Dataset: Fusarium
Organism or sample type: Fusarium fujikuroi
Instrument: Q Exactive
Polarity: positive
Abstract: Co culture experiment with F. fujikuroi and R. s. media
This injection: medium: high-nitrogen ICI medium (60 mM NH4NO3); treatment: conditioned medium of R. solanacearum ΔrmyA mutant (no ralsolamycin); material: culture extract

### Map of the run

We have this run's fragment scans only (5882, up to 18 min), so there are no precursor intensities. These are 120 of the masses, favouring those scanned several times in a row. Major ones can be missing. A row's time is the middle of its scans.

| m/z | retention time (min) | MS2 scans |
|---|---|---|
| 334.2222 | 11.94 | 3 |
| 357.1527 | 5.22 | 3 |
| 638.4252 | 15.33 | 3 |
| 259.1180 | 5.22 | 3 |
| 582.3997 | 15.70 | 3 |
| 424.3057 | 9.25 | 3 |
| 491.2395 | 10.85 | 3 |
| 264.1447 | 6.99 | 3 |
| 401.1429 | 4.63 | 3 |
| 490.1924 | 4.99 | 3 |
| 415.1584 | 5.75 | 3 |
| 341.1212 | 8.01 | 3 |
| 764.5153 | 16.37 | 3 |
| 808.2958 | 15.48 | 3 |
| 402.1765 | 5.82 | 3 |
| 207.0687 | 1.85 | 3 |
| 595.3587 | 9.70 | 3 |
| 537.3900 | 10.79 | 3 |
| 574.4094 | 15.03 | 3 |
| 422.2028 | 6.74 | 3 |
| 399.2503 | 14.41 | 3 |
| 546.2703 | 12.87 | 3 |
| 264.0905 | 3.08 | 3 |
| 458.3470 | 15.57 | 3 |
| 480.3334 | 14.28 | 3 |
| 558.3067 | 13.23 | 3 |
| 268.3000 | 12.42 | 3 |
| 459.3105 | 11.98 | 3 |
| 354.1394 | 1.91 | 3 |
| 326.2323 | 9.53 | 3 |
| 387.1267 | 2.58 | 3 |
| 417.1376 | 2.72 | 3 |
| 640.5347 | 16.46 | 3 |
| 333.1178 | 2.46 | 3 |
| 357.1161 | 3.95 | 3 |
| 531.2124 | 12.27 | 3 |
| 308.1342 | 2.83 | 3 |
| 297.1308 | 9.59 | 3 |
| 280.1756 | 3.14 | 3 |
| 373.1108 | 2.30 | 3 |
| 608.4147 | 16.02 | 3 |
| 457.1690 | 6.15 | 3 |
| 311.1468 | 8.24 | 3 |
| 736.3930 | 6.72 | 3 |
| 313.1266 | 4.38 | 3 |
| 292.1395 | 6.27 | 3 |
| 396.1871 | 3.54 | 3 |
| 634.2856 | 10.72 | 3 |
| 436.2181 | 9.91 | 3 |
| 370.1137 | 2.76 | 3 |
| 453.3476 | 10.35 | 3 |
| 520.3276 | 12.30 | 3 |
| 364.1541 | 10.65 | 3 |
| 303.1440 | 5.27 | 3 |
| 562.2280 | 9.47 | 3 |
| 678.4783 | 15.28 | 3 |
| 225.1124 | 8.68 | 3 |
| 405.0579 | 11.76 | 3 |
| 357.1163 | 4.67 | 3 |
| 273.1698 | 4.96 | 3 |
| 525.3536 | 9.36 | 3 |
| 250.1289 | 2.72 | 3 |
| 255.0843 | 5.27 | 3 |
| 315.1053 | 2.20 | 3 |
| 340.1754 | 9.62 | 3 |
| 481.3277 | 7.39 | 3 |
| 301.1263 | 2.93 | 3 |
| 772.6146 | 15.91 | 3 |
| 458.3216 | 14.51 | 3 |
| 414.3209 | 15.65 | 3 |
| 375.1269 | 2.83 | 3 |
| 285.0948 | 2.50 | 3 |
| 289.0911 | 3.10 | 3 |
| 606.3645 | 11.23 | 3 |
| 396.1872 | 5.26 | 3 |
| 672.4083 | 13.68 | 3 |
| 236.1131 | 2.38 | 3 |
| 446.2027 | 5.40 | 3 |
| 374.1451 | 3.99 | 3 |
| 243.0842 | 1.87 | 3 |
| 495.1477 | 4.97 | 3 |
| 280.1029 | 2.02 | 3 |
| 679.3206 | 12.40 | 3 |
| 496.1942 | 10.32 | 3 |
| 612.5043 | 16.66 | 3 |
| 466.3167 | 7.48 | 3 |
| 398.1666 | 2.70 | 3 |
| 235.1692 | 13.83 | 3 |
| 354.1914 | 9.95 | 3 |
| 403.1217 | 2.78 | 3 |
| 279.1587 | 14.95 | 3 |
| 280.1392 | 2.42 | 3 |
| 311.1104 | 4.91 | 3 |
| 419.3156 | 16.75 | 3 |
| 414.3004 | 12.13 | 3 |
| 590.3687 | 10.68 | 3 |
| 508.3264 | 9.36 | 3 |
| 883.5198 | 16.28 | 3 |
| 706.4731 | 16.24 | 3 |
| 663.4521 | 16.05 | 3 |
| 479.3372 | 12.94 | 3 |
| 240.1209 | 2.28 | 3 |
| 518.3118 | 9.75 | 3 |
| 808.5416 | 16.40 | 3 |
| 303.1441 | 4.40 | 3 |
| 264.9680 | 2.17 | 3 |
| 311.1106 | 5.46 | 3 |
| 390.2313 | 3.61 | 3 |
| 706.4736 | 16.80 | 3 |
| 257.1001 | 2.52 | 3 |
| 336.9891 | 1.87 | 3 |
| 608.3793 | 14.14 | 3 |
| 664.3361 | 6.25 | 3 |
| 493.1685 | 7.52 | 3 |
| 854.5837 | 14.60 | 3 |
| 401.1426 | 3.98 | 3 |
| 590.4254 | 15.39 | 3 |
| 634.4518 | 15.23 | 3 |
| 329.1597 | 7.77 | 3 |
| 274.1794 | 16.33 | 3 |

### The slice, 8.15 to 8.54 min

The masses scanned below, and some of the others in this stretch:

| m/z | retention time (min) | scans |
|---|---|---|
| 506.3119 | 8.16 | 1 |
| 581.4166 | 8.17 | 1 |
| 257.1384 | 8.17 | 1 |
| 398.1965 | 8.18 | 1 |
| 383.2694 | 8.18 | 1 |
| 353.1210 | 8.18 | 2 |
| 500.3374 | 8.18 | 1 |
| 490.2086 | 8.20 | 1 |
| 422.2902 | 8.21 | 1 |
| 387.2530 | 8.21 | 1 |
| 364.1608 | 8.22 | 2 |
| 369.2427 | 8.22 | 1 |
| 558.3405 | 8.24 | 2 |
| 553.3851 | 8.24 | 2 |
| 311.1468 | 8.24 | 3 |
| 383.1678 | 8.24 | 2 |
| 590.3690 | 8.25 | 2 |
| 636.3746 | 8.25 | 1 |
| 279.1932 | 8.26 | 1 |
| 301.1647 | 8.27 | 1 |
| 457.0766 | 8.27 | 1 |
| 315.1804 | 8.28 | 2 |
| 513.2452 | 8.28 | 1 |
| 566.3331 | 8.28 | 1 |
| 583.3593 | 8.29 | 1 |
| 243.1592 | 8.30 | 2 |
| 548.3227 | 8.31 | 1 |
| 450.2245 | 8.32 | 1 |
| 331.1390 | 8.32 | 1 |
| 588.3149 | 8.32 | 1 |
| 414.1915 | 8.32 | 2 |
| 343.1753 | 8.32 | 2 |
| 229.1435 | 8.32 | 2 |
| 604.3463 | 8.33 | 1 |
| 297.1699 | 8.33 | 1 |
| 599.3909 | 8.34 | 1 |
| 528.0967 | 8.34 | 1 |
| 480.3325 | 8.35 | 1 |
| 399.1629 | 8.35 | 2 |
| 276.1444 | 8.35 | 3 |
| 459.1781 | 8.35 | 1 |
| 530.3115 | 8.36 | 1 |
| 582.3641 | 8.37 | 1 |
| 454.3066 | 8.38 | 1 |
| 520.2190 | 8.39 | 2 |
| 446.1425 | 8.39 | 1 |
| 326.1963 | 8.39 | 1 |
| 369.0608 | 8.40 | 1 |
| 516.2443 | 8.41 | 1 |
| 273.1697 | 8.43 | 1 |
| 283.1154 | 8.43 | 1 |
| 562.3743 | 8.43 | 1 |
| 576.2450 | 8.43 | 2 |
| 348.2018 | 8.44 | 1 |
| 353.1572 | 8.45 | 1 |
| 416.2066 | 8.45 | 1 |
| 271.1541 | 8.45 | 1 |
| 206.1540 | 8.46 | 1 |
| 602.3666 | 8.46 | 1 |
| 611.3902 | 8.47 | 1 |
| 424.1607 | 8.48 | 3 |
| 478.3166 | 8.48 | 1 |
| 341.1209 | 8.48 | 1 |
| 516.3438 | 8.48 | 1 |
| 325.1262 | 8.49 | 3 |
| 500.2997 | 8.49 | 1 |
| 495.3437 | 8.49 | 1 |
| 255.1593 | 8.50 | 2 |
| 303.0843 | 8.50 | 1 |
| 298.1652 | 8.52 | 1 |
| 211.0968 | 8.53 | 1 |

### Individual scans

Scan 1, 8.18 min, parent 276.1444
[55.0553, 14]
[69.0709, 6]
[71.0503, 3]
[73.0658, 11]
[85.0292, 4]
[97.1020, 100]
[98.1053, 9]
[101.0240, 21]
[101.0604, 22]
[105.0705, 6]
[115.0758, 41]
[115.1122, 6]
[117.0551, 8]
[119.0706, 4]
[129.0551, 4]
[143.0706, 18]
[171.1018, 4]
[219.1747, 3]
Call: Ion formula probably C12H22NO6+.

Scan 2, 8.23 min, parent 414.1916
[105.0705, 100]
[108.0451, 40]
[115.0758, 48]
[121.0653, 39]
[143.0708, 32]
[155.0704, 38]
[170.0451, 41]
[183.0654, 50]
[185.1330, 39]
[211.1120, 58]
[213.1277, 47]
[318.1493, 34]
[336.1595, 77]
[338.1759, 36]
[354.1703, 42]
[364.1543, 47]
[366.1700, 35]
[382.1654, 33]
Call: C23H28NO6+; most likely C23H27NO6 as [M+H]+. No structure assigned.

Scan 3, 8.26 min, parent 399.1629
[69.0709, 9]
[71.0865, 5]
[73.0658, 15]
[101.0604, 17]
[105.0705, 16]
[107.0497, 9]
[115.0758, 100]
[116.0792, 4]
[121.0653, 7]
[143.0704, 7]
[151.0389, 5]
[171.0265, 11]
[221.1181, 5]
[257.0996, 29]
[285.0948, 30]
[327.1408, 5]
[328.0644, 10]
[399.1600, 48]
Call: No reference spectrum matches. Candidate ion formulas, none certain: C17H28NaO9+ 0.19. Small ions: 105.0705 C8H9+, 101.0604 C5H9O2+, 73.0658 C4H9O+, 69.0709 C5H9+.

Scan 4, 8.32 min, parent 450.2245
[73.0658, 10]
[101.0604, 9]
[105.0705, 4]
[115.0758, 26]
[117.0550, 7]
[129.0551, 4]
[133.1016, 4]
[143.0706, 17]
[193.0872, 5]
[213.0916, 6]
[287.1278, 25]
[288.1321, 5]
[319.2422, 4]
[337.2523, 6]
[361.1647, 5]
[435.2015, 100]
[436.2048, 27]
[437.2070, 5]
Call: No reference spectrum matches. No formula scored well. Small ions: 117.0550 C5H9O3+, 101.0604 C5H9O2+, 73.0658 C4H9O+.

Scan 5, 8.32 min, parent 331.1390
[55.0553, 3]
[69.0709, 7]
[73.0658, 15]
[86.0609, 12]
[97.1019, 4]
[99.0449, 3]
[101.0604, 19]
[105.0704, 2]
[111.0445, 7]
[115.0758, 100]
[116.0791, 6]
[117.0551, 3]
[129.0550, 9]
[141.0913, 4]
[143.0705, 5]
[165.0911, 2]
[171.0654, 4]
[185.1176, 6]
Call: Assigned product ions: 129.0550 C6H9O3+, 115.0758 C6H11O2+, 111.0445 C6H7O2+, 101.0604 C5H9O2+, 73.0658 C4H9O+, 69.0709 C5H9+. Ion formula probably C15H23O8+.

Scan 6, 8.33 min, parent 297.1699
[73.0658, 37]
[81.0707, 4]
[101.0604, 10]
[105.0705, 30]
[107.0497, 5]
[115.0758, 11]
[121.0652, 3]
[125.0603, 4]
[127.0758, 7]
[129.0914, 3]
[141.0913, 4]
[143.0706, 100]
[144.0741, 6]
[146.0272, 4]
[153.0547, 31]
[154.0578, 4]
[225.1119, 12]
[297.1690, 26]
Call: Ion formula probably C16H25O5+.

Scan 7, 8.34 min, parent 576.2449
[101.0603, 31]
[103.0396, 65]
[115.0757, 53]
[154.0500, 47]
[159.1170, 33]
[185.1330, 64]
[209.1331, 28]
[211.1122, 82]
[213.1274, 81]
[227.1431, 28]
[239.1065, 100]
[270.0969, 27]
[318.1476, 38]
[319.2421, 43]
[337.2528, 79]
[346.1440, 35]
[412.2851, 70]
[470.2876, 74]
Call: C29H38NO11+; most likely C29H37NO11 as [M+H]+. No structure assigned.

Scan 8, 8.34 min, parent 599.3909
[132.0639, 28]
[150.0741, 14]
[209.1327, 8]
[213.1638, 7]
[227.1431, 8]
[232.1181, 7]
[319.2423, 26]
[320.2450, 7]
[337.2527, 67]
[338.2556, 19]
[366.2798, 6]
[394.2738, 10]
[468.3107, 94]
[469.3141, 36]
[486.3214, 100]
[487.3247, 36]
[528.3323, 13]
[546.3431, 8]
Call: C31H55N2O9+; most likely C31H51NO9 as [M+NH4]+. No structure assigned. Likely class: Steroids and steroid derivatives.
Possible structures for C31H51NO9 [M+NH4]+ (probability):
- CC(=O)OC1CCC2(C)C(C1)CC(O)C1C2CC(O)C2(C)C(C(C)CCC(=O)NCC(=O)OCC(O)CO)CCC12 (in silico) 6%
- CC(=O)OC1CC2CC(O)CCC2(C)C2CC(O)C3(C)C(C(C)CCC(=O)NCC(=O)OCC(O)CO)CCC3C12 (in silico) 5%
- not listed 89%

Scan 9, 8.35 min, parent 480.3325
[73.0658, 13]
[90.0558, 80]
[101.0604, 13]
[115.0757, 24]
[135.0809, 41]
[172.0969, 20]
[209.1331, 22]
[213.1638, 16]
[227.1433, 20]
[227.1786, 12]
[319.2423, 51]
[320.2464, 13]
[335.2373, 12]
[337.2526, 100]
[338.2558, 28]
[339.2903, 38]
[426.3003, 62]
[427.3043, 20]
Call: Fragments: 337.2526 C24H33O+, 90.0558 C3H8NO2+. Level 3: C27H45NO6 | [M+H]+ | Ala-CA or isomer | C1C2C(C(O)CC3CC(O)CCC32C)C2CCC(C(C)CCC(=O)NC(C)C(=O)O)C2(C)C1O

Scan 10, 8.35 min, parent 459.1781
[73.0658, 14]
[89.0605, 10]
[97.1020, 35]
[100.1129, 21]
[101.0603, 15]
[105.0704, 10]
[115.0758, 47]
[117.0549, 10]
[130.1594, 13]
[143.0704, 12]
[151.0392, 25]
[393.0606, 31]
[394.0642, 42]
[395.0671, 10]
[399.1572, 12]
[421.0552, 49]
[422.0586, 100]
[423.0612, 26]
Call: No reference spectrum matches. No formula scored well. Neutral losses: C2H4O2 to 399.1572. Small ions: 130.1594 C8H20N+, 117.0549 C5H9O3+, 100.1129 C6H14N+, 97.1020 C7H13+, 73.0658 C4H9O+.

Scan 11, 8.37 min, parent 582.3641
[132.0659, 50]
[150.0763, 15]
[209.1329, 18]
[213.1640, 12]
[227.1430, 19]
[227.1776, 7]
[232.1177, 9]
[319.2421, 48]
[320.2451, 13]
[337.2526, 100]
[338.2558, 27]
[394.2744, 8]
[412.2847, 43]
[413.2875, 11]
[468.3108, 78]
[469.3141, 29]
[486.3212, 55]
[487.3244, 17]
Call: Comes out with scan 8, and the two masses fit one molecule, C31H51NO9, as [M+NH4]+ there and [M+H]+ here. So this ion is probably C31H52NO9+.

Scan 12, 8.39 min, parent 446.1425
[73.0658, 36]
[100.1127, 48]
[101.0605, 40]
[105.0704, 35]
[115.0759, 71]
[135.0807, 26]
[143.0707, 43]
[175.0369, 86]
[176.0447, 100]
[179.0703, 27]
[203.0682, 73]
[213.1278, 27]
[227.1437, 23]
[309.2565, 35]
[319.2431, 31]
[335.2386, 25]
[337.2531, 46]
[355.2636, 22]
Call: Reads as metal adduct ion.

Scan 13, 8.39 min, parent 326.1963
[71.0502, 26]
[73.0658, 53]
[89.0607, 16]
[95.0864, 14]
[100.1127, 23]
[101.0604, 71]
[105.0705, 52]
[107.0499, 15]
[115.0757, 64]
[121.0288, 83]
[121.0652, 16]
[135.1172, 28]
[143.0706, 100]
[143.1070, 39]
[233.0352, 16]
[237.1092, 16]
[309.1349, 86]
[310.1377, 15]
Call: Ion formula probably C17H28NO5+.

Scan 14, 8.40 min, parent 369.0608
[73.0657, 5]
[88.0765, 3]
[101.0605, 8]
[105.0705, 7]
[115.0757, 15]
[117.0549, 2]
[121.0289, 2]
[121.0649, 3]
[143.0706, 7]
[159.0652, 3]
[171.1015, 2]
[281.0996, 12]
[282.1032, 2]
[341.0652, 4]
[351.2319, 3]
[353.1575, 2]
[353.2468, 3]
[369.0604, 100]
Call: Ion formula probably C19H13O8+.

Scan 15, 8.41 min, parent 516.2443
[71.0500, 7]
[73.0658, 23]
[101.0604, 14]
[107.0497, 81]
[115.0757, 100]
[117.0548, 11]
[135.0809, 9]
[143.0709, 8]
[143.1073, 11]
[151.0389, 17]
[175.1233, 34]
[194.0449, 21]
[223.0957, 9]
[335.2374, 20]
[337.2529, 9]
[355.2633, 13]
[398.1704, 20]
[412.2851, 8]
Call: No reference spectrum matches. No formula scored well. Small ions: 117.0548 C5H9O3+, 73.0658 C4H9O+, 71.0500 C4H7O+.

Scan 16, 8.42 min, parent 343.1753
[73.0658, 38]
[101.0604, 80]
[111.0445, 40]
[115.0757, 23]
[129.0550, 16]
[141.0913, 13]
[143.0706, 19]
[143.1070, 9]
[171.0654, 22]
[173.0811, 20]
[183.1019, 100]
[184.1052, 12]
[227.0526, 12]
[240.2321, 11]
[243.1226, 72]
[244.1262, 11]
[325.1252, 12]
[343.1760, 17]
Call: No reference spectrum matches. Candidate ion formulas, none certain: C17H27O7+ 0.63. If right, neutral C17H26O7, [M+H]+. Small ions: 101.0604 C5H9O2+, 73.0658 C4H9O+.

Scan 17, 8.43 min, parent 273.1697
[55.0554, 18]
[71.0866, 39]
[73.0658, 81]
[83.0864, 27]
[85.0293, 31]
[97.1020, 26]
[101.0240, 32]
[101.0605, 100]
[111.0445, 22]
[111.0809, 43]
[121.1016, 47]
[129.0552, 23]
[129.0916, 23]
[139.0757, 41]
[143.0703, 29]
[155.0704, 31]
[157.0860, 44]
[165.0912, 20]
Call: Ion formula probably C14H25O5+. Another ion of the same compound would help confirm this.

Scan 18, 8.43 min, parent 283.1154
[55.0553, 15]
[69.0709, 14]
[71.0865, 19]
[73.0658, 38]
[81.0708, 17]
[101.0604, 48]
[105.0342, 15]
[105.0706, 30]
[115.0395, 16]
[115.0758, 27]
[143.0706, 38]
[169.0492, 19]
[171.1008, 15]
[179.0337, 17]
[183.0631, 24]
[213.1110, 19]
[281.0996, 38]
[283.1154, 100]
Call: Peaks explained: 101.0604 C5H9O2+, 73.0658 C4H9O+. C12H20NaO6+; most likely C12H20O6 as [M+Na]+. No structure assigned.

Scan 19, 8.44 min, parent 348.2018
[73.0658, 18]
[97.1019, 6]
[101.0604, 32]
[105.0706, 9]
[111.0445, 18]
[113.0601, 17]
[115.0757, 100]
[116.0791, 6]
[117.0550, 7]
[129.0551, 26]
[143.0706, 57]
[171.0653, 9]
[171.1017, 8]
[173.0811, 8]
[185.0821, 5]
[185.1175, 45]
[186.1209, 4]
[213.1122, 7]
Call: Fragment formulas: 185.1175 C10H17O3+, 115.0757 C6H11O2+. C16H30NO7+; most likely C16H26O7 as [M+NH4]+. No structure assigned.

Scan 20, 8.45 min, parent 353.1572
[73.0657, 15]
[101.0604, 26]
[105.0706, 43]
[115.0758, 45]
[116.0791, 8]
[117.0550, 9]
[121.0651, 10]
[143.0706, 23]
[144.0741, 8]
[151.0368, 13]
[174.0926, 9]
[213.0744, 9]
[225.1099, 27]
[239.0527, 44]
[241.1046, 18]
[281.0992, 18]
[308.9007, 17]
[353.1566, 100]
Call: C16H26NaO7+; most likely C16H26O7 as [M+Na]+. No structure assigned. Another ion of the same compound would help confirm this.

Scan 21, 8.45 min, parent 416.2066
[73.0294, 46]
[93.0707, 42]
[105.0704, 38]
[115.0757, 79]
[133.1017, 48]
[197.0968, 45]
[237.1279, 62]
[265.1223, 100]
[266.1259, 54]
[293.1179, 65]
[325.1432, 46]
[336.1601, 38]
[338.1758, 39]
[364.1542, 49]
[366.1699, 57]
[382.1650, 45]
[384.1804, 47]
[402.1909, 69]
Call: Assigned product ions: 265.1223 C18H17O2+, 115.0757 C6H11O2+. C23H30NO6+; most likely C23H29NO6 as [M+H]+. No structure assigned.

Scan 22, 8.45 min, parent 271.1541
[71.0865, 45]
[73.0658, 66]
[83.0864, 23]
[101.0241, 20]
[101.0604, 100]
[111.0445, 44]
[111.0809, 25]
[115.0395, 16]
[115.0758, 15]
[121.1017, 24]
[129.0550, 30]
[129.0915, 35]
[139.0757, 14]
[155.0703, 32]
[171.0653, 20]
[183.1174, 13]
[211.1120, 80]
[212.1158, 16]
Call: Fragments: 111.0445 C6H7O2+, 101.0604 C5H9O2+, 73.0658 C4H9O+, 71.0865 C5H11+. Ion formula probably C14H23O5+.

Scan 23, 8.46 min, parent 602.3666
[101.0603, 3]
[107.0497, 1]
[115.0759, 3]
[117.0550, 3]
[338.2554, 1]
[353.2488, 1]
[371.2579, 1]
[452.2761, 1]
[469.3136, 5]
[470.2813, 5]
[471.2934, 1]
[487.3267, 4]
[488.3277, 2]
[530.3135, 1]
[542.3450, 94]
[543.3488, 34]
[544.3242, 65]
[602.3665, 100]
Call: C32H53NNaO8+; most likely C32H53NO8 as [M+Na]+. No structure assigned. Another ion of the same compound would help confirm this.

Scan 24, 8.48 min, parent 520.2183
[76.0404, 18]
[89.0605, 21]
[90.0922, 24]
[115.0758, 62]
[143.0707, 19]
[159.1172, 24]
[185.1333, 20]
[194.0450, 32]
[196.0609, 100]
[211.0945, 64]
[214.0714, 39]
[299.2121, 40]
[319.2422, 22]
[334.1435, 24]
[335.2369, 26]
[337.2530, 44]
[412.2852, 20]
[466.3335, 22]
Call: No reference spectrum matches. No formula scored well. Small ions: 159.1172 C12H15+, 90.0922 C4H12NO+, 89.0605 C4H9O2+, 76.0404 C2H6NO2+.

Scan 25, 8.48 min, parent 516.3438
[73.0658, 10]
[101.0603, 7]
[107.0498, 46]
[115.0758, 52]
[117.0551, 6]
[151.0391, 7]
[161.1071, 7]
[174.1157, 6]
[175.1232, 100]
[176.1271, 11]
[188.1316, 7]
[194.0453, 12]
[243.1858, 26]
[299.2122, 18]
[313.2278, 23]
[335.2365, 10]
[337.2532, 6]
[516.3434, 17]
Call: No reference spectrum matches. Candidate ion formulas, none certain: C29H46N3O5+ 0.15. Small ions: 117.0551 C5H9O3+, 73.0658 C4H9O+.

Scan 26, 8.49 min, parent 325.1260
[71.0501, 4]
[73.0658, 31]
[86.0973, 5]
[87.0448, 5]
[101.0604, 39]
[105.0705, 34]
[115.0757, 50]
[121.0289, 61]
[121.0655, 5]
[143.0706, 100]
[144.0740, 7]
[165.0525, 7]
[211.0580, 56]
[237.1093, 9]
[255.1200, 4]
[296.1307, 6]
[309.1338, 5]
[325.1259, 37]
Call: C14H22NaO7+; most likely C14H22O7 as [M+Na]+. No structure assigned.

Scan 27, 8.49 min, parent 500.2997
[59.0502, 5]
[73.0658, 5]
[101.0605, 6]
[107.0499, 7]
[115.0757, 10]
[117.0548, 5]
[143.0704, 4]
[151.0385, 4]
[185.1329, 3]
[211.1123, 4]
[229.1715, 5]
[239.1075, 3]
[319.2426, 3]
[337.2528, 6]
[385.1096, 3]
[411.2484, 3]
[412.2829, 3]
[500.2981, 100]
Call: C27H43NNaO6+; most likely C27H43NO6 as [M+Na]+. No structure assigned. Likely class: Steroids and steroid derivatives. Another ion of the same compound would help confirm this.

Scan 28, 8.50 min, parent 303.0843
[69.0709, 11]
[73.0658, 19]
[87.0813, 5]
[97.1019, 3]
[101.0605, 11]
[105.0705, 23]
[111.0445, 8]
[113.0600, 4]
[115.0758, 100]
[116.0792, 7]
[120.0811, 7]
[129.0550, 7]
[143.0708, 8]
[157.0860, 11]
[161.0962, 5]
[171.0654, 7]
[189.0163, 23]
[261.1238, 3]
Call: Ion formula probably C14H16NaO6+.
Possible structures for C14H16O6 [M+Na]+ (probability):
- 2-[2-(carboxymethyl)butoxycarbonyl]benzoic acid, CCC(COC(=O)c1ccccc1C(=O)O)CC(=O)O 13%
- not listed 87%

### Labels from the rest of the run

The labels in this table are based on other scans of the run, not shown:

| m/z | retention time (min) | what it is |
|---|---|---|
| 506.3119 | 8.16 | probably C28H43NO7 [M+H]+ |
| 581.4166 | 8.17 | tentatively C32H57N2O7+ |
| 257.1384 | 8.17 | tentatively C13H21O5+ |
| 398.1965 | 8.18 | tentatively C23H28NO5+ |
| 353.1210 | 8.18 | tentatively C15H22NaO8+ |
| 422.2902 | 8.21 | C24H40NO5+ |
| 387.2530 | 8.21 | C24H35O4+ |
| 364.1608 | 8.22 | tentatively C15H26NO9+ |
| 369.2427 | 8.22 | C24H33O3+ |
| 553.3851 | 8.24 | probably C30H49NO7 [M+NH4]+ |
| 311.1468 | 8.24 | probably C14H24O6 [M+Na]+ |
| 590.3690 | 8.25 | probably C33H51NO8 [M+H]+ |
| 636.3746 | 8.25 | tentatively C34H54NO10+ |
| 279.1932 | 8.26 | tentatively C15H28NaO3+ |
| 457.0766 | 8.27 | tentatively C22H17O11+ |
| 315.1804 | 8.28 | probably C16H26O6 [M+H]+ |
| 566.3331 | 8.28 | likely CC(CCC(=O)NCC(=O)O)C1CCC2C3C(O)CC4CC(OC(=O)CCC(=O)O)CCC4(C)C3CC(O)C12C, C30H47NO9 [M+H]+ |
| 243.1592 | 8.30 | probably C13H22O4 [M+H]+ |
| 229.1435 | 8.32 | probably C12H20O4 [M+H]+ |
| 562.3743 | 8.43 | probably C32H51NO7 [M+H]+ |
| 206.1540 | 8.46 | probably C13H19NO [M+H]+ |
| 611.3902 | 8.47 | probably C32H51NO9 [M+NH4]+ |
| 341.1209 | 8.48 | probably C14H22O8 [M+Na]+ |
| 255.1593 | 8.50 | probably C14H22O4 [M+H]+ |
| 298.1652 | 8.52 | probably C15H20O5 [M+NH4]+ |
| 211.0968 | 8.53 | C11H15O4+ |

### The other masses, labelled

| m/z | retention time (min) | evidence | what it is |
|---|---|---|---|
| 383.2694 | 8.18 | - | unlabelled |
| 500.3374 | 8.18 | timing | probably [M+H-2H2O]+ of the molecule that gives 553.3851 (C30H49NO7) |
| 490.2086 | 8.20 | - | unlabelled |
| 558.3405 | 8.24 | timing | probably [M+Na]+ of the molecule that gives 553.3851 (C30H49NO7) |
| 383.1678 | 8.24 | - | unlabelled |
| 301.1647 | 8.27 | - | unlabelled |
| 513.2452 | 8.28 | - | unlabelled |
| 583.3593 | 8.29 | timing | probably [M+NH4]+ of the molecule that gives 566.3331 (C30H47NO9) |
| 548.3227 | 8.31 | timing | probably [M+H-H2O]+ of the molecule that gives 566.3331 (C30H47NO9) |
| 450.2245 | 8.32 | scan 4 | unlabelled |
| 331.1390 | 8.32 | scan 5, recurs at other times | tentatively C15H23O8+ (perhaps background, or a peak's tail) |
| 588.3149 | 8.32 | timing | probably [M+Na]+ of the molecule that gives 566.3331 (C30H47NO9) |
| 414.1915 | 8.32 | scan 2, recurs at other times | probably C23H27NO6 [M+H]+ (perhaps background, or a peak's tail) |
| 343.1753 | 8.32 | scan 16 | unlabelled |
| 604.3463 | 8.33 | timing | probably [M+Na]+ of the molecule that gives 599.3909 (C31H51NO9) |
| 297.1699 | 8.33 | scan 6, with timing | probably [M+H-H2O]+ of the molecule that gives 315.1804 (C16H26O6) |
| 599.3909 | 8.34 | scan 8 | probably C31H51NO9 [M+NH4]+ |
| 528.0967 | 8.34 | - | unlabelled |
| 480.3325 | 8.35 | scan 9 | tentatively Ala-CA or an isomer, C27H45NO6 [M+H]+ |
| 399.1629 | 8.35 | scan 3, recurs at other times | unlabelled (perhaps background, or a peak's tail) |
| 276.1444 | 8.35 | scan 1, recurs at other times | tentatively C12H22NO6+ (perhaps background, or a peak's tail) |
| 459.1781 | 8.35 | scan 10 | unlabelled |
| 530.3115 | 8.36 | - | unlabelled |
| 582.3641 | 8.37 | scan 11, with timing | probably [M+H]+ of the molecule that gives 599.3909 (C31H51NO9) |
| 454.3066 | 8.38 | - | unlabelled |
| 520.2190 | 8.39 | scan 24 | unlabelled |
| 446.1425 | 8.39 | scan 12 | probably a metal adduct ion |
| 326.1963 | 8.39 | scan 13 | tentatively C17H28NO5+ |
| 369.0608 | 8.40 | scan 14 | tentatively C19H13O8+ |
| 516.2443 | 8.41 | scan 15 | unlabelled |
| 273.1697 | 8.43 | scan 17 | tentatively C14H25O5+ |
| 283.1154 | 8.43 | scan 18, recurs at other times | probably C12H20O6 [M+Na]+ (perhaps background, or a peak's tail) |
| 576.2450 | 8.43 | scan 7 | probably C29H37NO11 [M+H]+ |
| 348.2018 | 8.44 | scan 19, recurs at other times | probably C16H26O7 [M+NH4]+ (perhaps background, or a peak's tail) |
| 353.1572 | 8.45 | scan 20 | probably C16H26O7 [M+Na]+ |
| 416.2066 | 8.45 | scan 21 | probably C23H29NO6 [M+H]+ |
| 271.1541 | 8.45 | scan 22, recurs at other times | tentatively C14H23O5+ (perhaps background, or a peak's tail) |
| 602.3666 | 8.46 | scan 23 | probably C32H53NO8 [M+Na]+ |
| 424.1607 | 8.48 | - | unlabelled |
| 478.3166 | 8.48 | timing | probably [M+H]+ of the molecule that gives 500.2997 (C27H43NO6) |
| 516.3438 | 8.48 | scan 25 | unlabelled |
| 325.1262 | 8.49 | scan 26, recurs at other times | probably C14H22O7 [M+Na]+ (perhaps background, or a peak's tail) |
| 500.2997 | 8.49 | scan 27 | probably C27H43NO6 [M+Na]+ |
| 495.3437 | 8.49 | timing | probably [M+NH4]+ of the molecule that gives 500.2997 (C27H43NO6) |
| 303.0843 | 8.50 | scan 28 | tentatively C14H16NaO6+ |

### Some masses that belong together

- At 8.24 min, 3 masses probably come from one molecule, C30H49NO7: 553.3851 [M+NH4]+, 558.3405 [M+Na]+ and 500.3374 [M+H-2H2O]+.
- At 8.28 min, 2 masses probably come from one molecule, C16H26O6: 315.1804 [M+H]+ and 297.1699 [M+H-H2O]+.
- At 8.28 min, 4 masses probably come from one molecule, likely CC(CCC(=O)NCC(=O)O)C1CCC2C3C(O)CC4CC(OC(=O)CCC(=O)O)CCC4(C)C3CC(O)C12C (C30H47NO9): 566.3331 [M+H]+, 588.3149 [M+Na]+, 583.3593 [M+NH4]+ and 548.3227 [M+H-H2O]+.
- At 8.34 min, 3 masses probably come from one molecule, C31H51NO9: 599.3909 [M+NH4]+, 582.3641 [M+H]+ and 604.3463 [M+Na]+.
- At 8.49 min, 3 masses probably come from one molecule, C27H43NO6: 500.2997 [M+Na]+, 478.3166 [M+H]+ and 495.3437 [M+NH4]+.